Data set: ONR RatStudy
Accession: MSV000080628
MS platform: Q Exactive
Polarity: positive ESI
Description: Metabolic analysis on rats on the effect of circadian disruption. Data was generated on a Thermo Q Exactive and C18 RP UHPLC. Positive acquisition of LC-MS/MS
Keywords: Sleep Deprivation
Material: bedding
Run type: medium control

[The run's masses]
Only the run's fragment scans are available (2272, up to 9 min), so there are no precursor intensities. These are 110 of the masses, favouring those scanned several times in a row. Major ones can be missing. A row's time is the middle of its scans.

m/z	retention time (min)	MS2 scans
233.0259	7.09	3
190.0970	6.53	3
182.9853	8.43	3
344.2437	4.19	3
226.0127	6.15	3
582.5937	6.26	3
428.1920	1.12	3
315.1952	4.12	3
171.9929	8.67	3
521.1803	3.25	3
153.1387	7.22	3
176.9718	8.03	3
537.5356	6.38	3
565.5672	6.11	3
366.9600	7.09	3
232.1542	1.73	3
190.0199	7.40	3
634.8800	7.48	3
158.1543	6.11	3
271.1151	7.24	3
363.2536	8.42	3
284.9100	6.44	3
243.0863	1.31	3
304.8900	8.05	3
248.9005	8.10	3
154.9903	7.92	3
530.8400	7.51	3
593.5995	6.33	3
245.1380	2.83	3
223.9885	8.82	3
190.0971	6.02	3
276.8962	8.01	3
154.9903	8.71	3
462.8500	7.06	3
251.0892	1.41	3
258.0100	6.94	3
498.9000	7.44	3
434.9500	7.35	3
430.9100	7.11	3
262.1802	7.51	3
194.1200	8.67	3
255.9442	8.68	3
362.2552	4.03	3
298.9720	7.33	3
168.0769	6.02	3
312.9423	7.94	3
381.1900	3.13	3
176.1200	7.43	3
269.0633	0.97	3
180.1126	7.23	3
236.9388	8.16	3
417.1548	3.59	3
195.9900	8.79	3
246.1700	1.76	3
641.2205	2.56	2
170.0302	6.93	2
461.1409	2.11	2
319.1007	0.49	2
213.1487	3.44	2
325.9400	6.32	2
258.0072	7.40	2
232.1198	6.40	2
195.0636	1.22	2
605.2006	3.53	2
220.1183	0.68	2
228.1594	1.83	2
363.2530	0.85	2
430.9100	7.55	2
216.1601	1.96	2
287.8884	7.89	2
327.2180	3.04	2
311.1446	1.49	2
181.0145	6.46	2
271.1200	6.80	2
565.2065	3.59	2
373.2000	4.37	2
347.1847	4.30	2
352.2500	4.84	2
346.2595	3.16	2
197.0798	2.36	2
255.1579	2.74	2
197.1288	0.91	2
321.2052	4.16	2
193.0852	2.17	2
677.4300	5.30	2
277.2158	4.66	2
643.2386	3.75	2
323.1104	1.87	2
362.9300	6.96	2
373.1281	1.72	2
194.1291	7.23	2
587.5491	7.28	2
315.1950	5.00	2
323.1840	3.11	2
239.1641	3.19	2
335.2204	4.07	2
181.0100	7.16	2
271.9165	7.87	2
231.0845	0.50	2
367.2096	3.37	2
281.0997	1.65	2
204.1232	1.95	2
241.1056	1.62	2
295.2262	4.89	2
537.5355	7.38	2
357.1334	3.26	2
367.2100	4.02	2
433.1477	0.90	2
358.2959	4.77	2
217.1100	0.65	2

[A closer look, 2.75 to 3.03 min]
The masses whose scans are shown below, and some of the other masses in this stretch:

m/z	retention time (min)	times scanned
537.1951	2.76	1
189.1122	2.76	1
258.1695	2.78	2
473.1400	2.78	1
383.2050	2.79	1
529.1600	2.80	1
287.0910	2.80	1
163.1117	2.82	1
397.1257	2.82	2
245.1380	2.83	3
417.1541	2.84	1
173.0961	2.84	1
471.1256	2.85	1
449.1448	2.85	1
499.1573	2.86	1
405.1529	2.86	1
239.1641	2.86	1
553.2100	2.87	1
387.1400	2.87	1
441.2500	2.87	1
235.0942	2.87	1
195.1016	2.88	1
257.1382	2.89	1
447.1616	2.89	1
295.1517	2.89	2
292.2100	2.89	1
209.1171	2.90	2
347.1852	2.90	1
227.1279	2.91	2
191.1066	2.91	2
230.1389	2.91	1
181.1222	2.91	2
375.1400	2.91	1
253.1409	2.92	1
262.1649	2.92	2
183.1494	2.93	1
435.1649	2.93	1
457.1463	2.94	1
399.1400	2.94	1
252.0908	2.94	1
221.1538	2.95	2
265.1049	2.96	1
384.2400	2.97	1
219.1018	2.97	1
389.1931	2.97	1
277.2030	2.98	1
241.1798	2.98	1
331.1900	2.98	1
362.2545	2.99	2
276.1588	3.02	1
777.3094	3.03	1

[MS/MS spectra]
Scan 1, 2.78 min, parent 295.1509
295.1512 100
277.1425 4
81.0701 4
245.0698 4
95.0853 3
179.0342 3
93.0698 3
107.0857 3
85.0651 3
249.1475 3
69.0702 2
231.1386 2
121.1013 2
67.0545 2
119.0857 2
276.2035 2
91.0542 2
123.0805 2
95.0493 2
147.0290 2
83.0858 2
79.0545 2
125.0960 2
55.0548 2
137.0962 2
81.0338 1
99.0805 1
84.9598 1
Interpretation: Likely formula C14H24O5 ([M+Na]+, ion C14H24NaO5+). This scan alone may not settle the call.
Assigned peaks:
55.0548 C4H7+
67.0545 C5H7+
69.0702 C5H9+
79.0545 C6H7+
81.0338 C5H5O+
81.0701 C6H9+
83.0858 C6H11+
85.0651 C5H9O+
91.0542 C7H7+
93.0698 C7H9+
95.0493 C6H7O+
95.0853 C7H11+
99.0805 C6H11O+
107.0857 C8H11+
119.0857 C9H11+
121.1013 C9H13+
123.0805 C8H11O+
125.0960 C8H13O+
137.0962 C9H13O+
147.0290 C5H7O5+
249.1475 C13H22NaO3+ loss of CH2O2
277.1425 C14H22NaO4+ loss of H2O
295.1512 precursor

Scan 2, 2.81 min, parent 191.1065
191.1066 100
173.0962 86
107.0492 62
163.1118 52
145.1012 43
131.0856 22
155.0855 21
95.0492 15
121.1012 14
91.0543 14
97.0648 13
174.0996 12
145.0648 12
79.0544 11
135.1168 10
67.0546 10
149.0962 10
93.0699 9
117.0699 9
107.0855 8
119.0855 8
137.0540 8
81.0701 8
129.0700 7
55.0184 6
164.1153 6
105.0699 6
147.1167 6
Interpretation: Composition C12H15O2+; not identified further.
Assigned peaks:
55.0184 C3H3O+
67.0546 C5H7+
79.0544 C6H7+
81.0701 C6H9+
91.0543 C7H7+
93.0699 C7H9+ loss of C5H6O2
95.0492 C6H7O+ loss of C6H8O
97.0648 C6H9O+ loss of C6H6O
105.0699 C8H9+ loss of C4H6O2
107.0492 C7H7O+ loss of C5H8O
107.0855 C8H11+ loss of C4H4O2
117.0699 C9H9+ loss of C3H6O2
119.0855 C9H11+ loss of C3H4O2
121.1012 C9H13+ loss of C3H2O2
129.0700 C10H9+ loss of C2H6O2
131.0856 C10H11+ loss of C2H4O2
135.1168 C10H15+ loss of C2O2
145.0648 C10H9O+ loss of C2H6O
145.1012 C11H13+ loss of CH2O2
147.1167 C11H15+ loss of CO2
149.0962 C10H13O+ loss of C2H2O
155.0855 C12H11+ loss of 2 H2O
163.1118 C11H15O+ loss of CO
173.0962 C12H13O+ loss of H2O
191.1066 precursor

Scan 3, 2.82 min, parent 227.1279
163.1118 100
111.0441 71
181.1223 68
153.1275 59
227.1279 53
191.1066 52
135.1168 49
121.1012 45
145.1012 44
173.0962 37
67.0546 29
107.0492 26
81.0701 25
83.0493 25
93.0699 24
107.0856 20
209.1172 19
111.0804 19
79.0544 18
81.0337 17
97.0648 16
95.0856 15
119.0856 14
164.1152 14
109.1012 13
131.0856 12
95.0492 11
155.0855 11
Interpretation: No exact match. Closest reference: Dodecanedioic acid, O=C(O)CCCCCCCCCCC(=O)O ([M+H]+ 231.1591), shifted by -4.0313 (-H4). That gives C12H18O4 ([M+H]+). The link is tentative.
Assigned peaks:
67.0546 C5H7+
79.0544 C6H7+
81.0337 C5H5O+
81.0701 C6H9+
83.0493 C5H7O+
93.0699 C7H9+
95.0492 C6H7O+
95.0856 C7H11+
97.0648 C6H9O+
107.0492 C7H7O+
107.0856 C8H11+
109.1012 C8H13+
111.0441 C6H7O2+
111.0804 C7H11O+
119.0856 C9H11+
121.1012 C9H13+
131.0856 C10H11+
135.1168 C10H15+ loss of C2H4O4
145.1012 C11H13+
155.0855 C12H11+
163.1118 C11H15O+ loss of CH2O2 + H2O
173.0962 C12H13O+ loss of 3 H2O
181.1223 C11H17O2+ loss of CH2O2
191.1066 C12H15O2+ loss of 2 H2O
209.1172 C12H17O3+ loss of H2O
227.1279 precursor

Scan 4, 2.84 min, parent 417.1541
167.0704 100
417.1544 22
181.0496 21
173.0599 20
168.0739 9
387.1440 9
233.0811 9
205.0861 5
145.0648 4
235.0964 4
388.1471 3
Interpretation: Composition C22H25O8+; not identified further. Likely class: Furanoid lignans.
Candidates for C22H26O9 [M+H-H2O]+, with the chance of each:
Ciwujiatone, COc1cc(C(=O)C2COC(c3cc(OC)c(O)c(OC)c3)C2CO)cc(OC)c1O (34%)
something else (66%)
Assigned peaks:
145.0648 C10H9O+
167.0704 C9H11O3+
173.0599 C11H9O2+
181.0496 C9H9O4+
205.0861 C12H13O3+
233.0811 C13H13O4+
235.0964 C13H15O4+
387.1440 C21H23O7+ loss of CH2O
417.1544 precursor

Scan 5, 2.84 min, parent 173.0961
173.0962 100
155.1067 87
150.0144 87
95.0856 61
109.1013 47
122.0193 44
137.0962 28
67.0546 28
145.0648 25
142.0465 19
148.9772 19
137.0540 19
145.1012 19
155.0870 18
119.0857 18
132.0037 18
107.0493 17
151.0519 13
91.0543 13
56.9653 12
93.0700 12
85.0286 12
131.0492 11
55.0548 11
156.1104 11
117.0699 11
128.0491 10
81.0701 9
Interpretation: Best ion formula, uncertain: C12H13O+.

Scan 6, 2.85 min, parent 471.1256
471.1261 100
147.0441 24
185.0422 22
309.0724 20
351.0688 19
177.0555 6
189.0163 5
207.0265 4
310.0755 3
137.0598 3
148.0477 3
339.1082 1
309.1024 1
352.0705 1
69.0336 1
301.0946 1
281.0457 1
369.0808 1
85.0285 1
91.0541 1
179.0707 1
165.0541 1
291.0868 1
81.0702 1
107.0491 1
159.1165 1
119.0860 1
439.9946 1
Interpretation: Likely formula C22H24O10 ([M+Na]+, ion C22H24NaO10+).
Assigned peaks:
69.0336 C4H5O+
137.0598 C8H9O2+
147.0441 C9H7O2+
177.0555 C10H9O3+
185.0422 C6H10NaO5+
189.0163 C8H6NaO4+
207.0265 C8H8NaO5+
309.0724 C16H14NaO5+
339.1082 C16H19O8+
351.0688 C14H16NaO9+
471.1261 precursor

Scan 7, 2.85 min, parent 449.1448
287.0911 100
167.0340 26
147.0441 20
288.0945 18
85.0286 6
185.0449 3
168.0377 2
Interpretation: Appears at about the same time as scan 6, and together they fit one molecule, C22H24O10, as [M+Na]+ there and [M+H]+ here. That would make the ion C22H25O10+.
Candidates for C22H24O10 [M+H]+, with the chance of each:
Sakuranin, COc1cc2c(c(OC3OC(CO)C(O)C(O)C3O)c1)C(=O)CC(c1ccc(O)cc1)O2 (22%)
COc1cc(O)c2c(c1)OC(c1ccc(OC3OC(CO)C(O)C(O)C3O)cc1)CC2=O (12%)
something else (66%)
Assigned peaks:
85.0286 C4H5O2+
147.0441 C9H7O2+
167.0340 C8H7O4+
287.0911 C16H15O5+

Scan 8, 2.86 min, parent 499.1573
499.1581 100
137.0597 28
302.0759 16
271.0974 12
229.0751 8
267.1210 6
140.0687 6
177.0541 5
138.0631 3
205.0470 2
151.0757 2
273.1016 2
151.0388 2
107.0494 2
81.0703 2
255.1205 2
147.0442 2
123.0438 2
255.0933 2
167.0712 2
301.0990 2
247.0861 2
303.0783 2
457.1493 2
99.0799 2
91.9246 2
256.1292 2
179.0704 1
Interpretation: Best ion formula, uncertain: C24H28NaO10+.
Assigned peaks:
81.0703 C6H9+
99.0799 C6H11O+
107.0494 C7H7O+
123.0438 C7H7O2+
137.0597 C8H9O2+
147.0442 C9H7O2+
151.0388 C8H7O3+
151.0757 C9H11O2+
167.0712 C9H11O3+
177.0541 C10H9O3+
179.0704 C10H11O3+
205.0470 C9H10NaO4+
255.1205 C11H20NaO5+
267.1210 C12H20NaO5+
271.0974 C16H15O4+
302.0759 C14H15NaO6+•
499.1581 precursor

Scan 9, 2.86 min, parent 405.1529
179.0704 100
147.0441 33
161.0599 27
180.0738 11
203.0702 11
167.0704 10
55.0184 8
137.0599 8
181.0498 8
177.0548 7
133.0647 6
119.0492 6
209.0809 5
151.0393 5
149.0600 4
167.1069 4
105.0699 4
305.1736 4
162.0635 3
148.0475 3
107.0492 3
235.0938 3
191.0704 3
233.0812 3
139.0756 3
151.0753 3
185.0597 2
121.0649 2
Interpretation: Likely formula C21H24O8 ([M+H]+, ion C21H25O8+).
Assigned peaks:
55.0184 C3H3O+
119.0492 C8H7O+
133.0647 C9H9O+
137.0599 C8H9O2+
147.0441 C9H7O2+
149.0600 C9H9O2+
151.0393 C8H7O3+
161.0599 C10H9O2+
167.0704 C9H11O3+
167.1069 C10H15O2+
177.0548 C10H9O3+
179.0704 C10H11O3+
181.0498 C9H9O4+
203.0702 C12H11O3+
209.0809 C11H13O4+

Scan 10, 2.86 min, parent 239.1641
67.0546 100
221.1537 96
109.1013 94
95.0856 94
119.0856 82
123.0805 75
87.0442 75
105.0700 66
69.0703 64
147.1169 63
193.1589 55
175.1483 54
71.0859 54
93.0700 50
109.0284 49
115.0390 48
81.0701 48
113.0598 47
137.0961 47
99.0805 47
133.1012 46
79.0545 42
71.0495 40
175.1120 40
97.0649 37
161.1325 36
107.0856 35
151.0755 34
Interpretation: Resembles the [M+H]+ spectrum of 1-methyl-4-(6-methylhept-5-en-2-yl)-2,3-dioxabicyclo[2.2.2]oct-5-ene (CC(C)=CCCC(C)C12C=CC(C)(CC1)OO2, m/z 237.1849); the precursor differs by +O -CH2. Ion C14H23O3+, neutral C14H22O3. The scaffold is a hypothesis.
Assigned peaks:
67.0546 C5H7+
69.0703 C5H9+
71.0495 C4H7O+
79.0545 C6H7+
81.0701 C6H9+
87.0442 C4H7O2+
93.0700 C7H9+
95.0856 C7H11+
97.0649 C6H9O+
99.0805 C6H11O+
105.0700 C8H9+
107.0856 C8H11+
109.1013 C8H13+
113.0598 C6H9O2+
115.0390 C5H7O3+
119.0856 C9H11+
123.0805 C8H11O+
133.1012 C10H13+
137.0961 C9H13O+
147.1169 C11H15+ loss of C3H8O3
161.1325 C12H17+ loss of C2H6O3
175.1483 C13H19+ loss of CH2O2 + H2O
193.1589 C13H21O+ loss of CH2O2
221.1537 C14H21O2+ loss of H2O

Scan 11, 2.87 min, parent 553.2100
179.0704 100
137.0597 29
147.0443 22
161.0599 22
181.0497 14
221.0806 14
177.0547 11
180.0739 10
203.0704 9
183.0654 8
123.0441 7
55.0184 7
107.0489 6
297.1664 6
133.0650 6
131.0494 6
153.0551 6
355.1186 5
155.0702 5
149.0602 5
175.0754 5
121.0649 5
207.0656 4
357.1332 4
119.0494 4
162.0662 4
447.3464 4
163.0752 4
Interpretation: Composition C30H33O10+; not identified further.
Assigned peaks:
55.0184 C3H3O+
107.0489 C7H7O+
121.0649 C8H9O+
123.0441 C7H7O2+
131.0494 C9H7O+
133.0650 C9H9O+
137.0597 C8H9O2+
147.0443 C9H7O2+
149.0602 C9H9O2+
153.0551 C8H9O3+
155.0702 C8H11O3+
161.0599 C10H9O2+
175.0754 C11H11O2+
177.0547 C10H9O3+
179.0704 C10H11O3+
181.0497 C9H9O4+
183.0654 C9H11O4+
203.0704 C12H11O3+
207.0656 C11H11O4+
221.0806 C12H13O4+
355.1186 C20H19O6+

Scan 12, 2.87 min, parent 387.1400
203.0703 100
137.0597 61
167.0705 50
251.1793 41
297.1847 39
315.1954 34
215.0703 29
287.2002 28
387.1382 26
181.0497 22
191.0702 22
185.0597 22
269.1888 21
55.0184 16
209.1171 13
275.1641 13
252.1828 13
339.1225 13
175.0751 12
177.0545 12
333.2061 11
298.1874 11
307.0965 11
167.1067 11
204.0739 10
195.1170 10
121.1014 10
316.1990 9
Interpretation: Small ions: 121.1014 C9H13+, 55.0184 C3H3O+. Formula: undetermined. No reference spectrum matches.

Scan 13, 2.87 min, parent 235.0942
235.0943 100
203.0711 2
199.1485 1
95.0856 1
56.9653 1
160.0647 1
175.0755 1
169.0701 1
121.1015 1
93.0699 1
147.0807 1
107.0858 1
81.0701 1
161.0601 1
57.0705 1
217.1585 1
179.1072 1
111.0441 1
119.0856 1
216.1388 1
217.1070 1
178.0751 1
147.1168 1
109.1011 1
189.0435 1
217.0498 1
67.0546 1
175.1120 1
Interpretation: Likely formula C11H16O4 ([M+Na]+, ion C11H16NaO4+). Another ion of the same compound would help confirm this.
Assigned peaks:
57.0705 C4H9+
67.0546 C5H7+
81.0701 C6H9+
93.0699 C7H9+
95.0856 C7H11+
107.0858 C8H11+
109.1011 C8H13+
111.0441 C6H7O2+
119.0856 C9H11+
121.1015 C9H13+
147.0807 C10H11O+
161.0601 C10H9O2+
175.0755 C11H11O2+
235.0943 precursor

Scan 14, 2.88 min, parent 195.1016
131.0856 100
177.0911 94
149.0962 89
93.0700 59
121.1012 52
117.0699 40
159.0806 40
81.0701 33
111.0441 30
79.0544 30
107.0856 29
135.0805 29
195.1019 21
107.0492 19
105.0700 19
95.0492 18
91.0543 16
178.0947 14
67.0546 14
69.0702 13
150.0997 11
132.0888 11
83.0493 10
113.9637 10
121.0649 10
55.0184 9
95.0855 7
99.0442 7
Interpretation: Composition C11H15O3+; not identified further.
Assigned peaks:
55.0184 C3H3O+
67.0546 C5H7+
69.0702 C5H9+
79.0544 C6H7+
81.0701 C6H9+
83.0493 C5H7O+
91.0543 C7H7+
93.0700 C7H9+
95.0492 C6H7O+
95.0855 C7H11+
99.0442 C5H7O2+ loss of C6H8O
105.0700 C8H9+ loss of C3H6O3
107.0492 C7H7O+ loss of C4H8O2
107.0856 C8H11+ loss of C3H4O3
111.0441 C6H7O2+ loss of C5H8O
117.0699 C9H9+ loss of C2H6O3
121.0649 C8H9O+ loss of C3H6O2
121.1012 C9H13+ loss of C2H2O3
131.0856 C10H11+ loss of CH2O2 + H2O
135.0805 C9H11O+ loss of C2H4O2
149.0962 C10H13O+ loss of CH2O2
159.0806 C11H11O+ loss of 2 H2O
177.0911 C11H13O2+ loss of H2O
195.1019 precursor

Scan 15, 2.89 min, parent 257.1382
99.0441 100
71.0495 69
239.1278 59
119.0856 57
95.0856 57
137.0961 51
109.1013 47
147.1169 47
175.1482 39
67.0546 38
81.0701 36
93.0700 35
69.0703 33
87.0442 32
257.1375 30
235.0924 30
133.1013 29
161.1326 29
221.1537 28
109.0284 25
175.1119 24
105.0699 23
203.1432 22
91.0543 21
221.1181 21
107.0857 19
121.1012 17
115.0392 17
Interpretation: Likely formula C13H20O5 ([M+H]+, ion C13H21O5+).
Assigned peaks:
67.0546 C5H7+
69.0703 C5H9+
71.0495 C4H7O+
81.0701 C6H9+
87.0442 C4H7O2+
91.0543 C7H7+
93.0700 C7H9+
95.0856 C7H11+
99.0441 C5H7O2+
105.0699 C8H9+
107.0857 C8H11+
109.0284 C6H5O2+
109.1013 C8H13+
115.0392 C5H7O3+
119.0856 C9H11+
121.1012 C9H13+
133.1013 C10H13+
137.0961 C9H13O+
147.1169 C11H15+
161.1326 C12H17+ loss of CH4O5
175.1119 C12H15O+
221.1181 C13H17O3+ loss of 2 H2O
239.1278 C13H19O4+ loss of H2O
257.1375 precursor

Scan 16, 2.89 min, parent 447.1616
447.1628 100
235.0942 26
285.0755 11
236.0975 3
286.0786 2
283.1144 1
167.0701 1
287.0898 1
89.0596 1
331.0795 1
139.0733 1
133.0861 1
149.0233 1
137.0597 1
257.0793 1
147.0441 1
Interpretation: Tentative formulas, best first: C19H31N2O6S2+ 0.11. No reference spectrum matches.

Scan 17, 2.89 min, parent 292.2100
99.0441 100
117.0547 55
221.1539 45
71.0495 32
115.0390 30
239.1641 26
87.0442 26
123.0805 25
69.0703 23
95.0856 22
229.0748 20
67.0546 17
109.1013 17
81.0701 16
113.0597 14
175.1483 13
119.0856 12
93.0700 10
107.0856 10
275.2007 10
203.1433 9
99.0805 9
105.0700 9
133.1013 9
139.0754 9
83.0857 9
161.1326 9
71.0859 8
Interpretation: A weak lead: FA 14:1;O3, C14H26O5, [M+NH4]+.
Assigned peaks:
67.0546 C5H7+
69.0703 C5H9+
71.0495 C4H7O+
71.0859 C5H11+
81.0701 C6H9+
83.0857 C6H11+
87.0442 C4H7O2+
93.0700 C7H9+
95.0856 C7H11+
99.0441 C5H7O2+
99.0805 C6H11O+
105.0700 C8H9+
107.0856 C8H11+
109.1013 C8H13+
113.0597 C6H9O2+
115.0390 C5H7O3+
117.0547 C5H9O3+
119.0856 C9H11+
123.0805 C8H11O+
133.1013 C10H13+
139.0754 C8H11O2+
161.1326 C12H17+
175.1483 C13H19+
203.1433 C14H19O+
221.1539 C14H21O2+
239.1641 C14H23O3+ loss of 2 H2O + NH3

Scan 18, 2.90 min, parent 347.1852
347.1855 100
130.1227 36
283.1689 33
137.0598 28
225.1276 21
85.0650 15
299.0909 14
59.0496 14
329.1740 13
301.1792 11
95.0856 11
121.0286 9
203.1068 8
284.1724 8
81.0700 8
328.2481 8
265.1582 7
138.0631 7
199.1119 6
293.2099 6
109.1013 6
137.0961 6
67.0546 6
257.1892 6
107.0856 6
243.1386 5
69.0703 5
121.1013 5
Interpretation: Composition C20H27O5+; not identified further.
Assigned peaks:
59.0496 C3H7O+
67.0546 C5H7+
69.0703 C5H9+
81.0700 C6H9+
85.0650 C5H9O+
95.0856 C7H11+
107.0856 C8H11+
109.1013 C8H13+
121.0286 C7H5O2+
121.1013 C9H13+
137.0598 C8H9O2+
137.0961 C9H13O+
199.1119 C14H15O+
203.1068 C13H15O2+
225.1276 C16H17O+
243.1386 C16H19O2+
257.1892 C18H25O+ loss of C2H2O4
265.1582 C19H21O+
283.1689 C19H23O2+ loss of CH2O2 + H2O
301.1792 C19H25O3+ loss of CH2O2
329.1740 C20H25O4+ loss of H2O
347.1855 precursor

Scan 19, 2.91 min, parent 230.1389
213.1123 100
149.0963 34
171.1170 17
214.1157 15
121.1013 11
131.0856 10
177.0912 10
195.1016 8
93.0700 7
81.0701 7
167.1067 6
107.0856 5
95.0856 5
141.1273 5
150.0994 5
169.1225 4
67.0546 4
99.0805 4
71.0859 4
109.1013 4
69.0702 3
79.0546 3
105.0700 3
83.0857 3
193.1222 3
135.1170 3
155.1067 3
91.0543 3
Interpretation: Composition C11H20NO4+; not identified further.
Assigned peaks:
67.0546 C5H7+
81.0701 C6H9+
93.0700 C7H9+
95.0856 C7H11+
99.0805 C6H11O+
107.0856 C8H11+
121.1013 C9H13+
131.0856 C10H11+
141.1273 C9H17O+ loss of C2H3NO3
149.0963 C10H13O+
167.1067 C10H15O2+ loss of CH5NO2
169.1225 C10H17O2+ loss of CH3NO2
177.0912 C11H13O2+ loss of 2 H2O + NH3
195.1016 C11H15O3+ loss of H2O + NH3
213.1123 C11H17O4+ loss of NH3

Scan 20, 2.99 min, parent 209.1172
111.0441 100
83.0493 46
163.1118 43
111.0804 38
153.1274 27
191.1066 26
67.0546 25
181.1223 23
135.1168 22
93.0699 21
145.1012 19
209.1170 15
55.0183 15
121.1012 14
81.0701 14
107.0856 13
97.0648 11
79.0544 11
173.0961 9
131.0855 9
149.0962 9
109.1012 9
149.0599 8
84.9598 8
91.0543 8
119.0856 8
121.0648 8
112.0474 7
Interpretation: Comes out with scan 3, and the two masses fit one molecule, C12H18O4, as [M+H]+ there and [M+H-H2O]+ here. That would make the ion C12H17O3+.
Assigned peaks:
55.0183 C3H3O+
67.0546 C5H7+
79.0544 C6H7+
81.0701 C6H9+
83.0493 C5H7O+
91.0543 C7H7+
93.0699 C7H9+
97.0648 C6H9O+
107.0856 C8H11+
109.1012 C8H13+
111.0441 C6H7O2+ loss of C6H10O
111.0804 C7H11O+ loss of C5H6O2
119.0856 C9H11+ loss of C3H6O3
121.0648 C8H9O+ loss of C4H8O2
121.1012 C9H13+ loss of C3H4O3
131.0855 C10H11+ loss of C2H6O3
135.1168 C10H15+ loss of C2H2O3
145.1012 C11H13+ loss of CH2O2 + H2O
149.0599 C9H9O2+ loss of C3H8O
149.0962 C10H13O+ loss of C2H4O2
153.1274 C10H17O+ loss of C2O2
163.1118 C11H15O+ loss of CH2O2
173.0961 C12H13O+ loss of 2 H2O
181.1223 C11H17O2+ loss of CO
191.1066 C12H15O2+ loss of H2O
209.1170 precursor

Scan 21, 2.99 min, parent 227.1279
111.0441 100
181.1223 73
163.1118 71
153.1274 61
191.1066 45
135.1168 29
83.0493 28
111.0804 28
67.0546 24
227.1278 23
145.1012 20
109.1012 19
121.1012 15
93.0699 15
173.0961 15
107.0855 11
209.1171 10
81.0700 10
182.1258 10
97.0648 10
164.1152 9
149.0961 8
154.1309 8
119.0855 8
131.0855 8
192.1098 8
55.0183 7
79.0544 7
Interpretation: Composition C12H19O4+; not identified further. May be an in-source fragment.
Assigned peaks:
55.0183 C3H3O+
67.0546 C5H7+
79.0544 C6H7+
81.0700 C6H9+
83.0493 C5H7O+
93.0699 C7H9+
97.0648 C6H9O+
107.0855 C8H11+
109.1012 C8H13+
111.0441 C6H7O2+
111.0804 C7H11O+
119.0855 C9H11+
121.1012 C9H13+
131.0855 C10H11+
135.1168 C10H15+ loss of C2H4O4
145.1012 C11H13+
149.0961 C10H13O+ loss of C2H6O3
153.1274 C10H17O+ loss of C2H2O3
163.1118 C11H15O+ loss of CH2O2 + H2O
173.0961 C12H13O+ loss of 3 H2O
181.1223 C11H17O2+ loss of CH2O2
191.1066 C12H15O2+ loss of 2 H2O
209.1171 C12H17O3+ loss of H2O
227.1278 precursor

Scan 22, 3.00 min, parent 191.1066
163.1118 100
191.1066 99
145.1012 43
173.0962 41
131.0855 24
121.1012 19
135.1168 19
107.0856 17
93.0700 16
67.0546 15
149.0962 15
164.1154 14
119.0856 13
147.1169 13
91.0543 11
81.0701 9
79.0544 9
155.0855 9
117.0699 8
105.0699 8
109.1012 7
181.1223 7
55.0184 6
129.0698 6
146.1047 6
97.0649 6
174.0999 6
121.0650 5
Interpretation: Comes out with scan 3, and together they fit one molecule, C12H18O4, as [M+H]+ there and [M+H-2H2O]+ here. So this ion is probably C12H15O2+.
Assigned peaks:
55.0184 C3H3O+
67.0546 C5H7+
79.0544 C6H7+
81.0701 C6H9+
91.0543 C7H7+
93.0700 C7H9+ loss of C5H6O2
97.0649 C6H9O+ loss of C6H6O
105.0699 C8H9+ loss of C4H6O2
107.0856 C8H11+ loss of C4H4O2
109.1012 C8H13+ loss of C4H2O2
117.0699 C9H9+ loss of C3H6O2
119.0856 C9H11+ loss of C3H4O2
121.0650 C8H9O+ loss of C4H6O
121.1012 C9H13+ loss of C3H2O2
129.0698 C10H9+ loss of C2H6O2
131.0855 C10H11+ loss of C2H4O2
135.1168 C10H15+ loss of C2O2
145.1012 C11H13+ loss of CH2O2
147.1169 C11H15+ loss of CO2
149.0962 C10H13O+ loss of C2H2O
155.0855 C12H11+ loss of 2 H2O
163.1118 C11H15O+ loss of CO
173.0962 C12H13O+ loss of H2O
191.1066 precursor

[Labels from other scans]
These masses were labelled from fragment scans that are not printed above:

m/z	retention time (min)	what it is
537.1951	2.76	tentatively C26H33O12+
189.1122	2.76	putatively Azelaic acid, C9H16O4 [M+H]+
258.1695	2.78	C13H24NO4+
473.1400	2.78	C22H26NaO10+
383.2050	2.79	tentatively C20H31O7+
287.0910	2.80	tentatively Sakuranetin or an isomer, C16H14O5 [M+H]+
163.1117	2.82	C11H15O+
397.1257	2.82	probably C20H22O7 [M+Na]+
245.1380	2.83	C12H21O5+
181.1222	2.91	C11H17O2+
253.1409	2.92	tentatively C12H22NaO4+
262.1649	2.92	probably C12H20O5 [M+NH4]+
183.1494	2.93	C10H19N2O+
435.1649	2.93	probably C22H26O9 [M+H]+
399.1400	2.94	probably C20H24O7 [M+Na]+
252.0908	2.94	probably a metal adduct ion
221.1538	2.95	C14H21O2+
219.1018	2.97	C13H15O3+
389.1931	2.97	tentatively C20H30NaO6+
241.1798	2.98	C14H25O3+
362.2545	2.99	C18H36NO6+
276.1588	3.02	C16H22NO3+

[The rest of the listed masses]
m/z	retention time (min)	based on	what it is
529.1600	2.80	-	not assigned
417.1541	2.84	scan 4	C22H25O8+
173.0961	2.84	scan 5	tentatively C12H13O+
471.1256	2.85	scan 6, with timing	probably [M+Na]+ of the molecule that gives 449.1448 (C22H24O10)
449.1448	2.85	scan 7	probably C22H24O10 [M+H]+
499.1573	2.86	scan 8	tentatively C24H28NaO10+
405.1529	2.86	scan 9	probably C21H24O8 [M+H]+
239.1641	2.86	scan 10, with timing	probably [M+H-2H2O]+ of the molecule that gives 292.2100 (tentatively FA 14:1;O3)
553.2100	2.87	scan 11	C30H33O10+
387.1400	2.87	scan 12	not assigned
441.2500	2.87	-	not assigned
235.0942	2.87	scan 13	probably C11H16O4 [M+Na]+
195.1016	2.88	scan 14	C11H15O3+
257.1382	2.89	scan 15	probably C13H20O5 [M+H]+
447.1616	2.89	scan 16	not assigned
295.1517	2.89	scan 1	probably C14H24O5 [M+Na]+
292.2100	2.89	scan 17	tentatively FA 14:1;O3, C14H26O5 [M+NH4]+
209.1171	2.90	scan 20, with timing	probably [M+H-2H2O]+ of the molecule that gives 262.1649 (C12H20O5)
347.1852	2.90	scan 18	C20H27O5+
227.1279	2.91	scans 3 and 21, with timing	probably [M+H-H2O]+ of the molecule that gives 262.1649 (C12H20O5)
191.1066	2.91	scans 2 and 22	C12H15O2+
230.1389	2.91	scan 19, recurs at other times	C11H20NO4+ (perhaps background, or a peak's tail)
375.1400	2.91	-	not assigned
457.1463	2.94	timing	probably [M+Na]+ of the molecule that gives 435.1649 (C22H26O9)
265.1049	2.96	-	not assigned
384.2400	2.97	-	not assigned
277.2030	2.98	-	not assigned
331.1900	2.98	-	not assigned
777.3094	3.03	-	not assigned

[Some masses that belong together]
- At 2.85 min, 2 masses probably come from one molecule, C22H24O10: 449.1448 [M+H]+ and 471.1256 [M+Na]+.
- At 2.89 min, 2 masses probably come from one molecule, tentatively FA 14:1;O3 (C14H26O5): 292.2100 [M+NH4]+ and 239.1641 [M+H-2H2O]+.
- At 2.92 min, 3 masses probably come from one molecule, C12H20O5: 262.1649 [M+NH4]+, 227.1279 [M+H-H2O]+ and 209.1171 [M+H-2H2O]+.
- At 2.93 min, 2 masses probably come from one molecule, C22H26O9: 435.1649 [M+H]+ and 457.1463 [M+Na]+.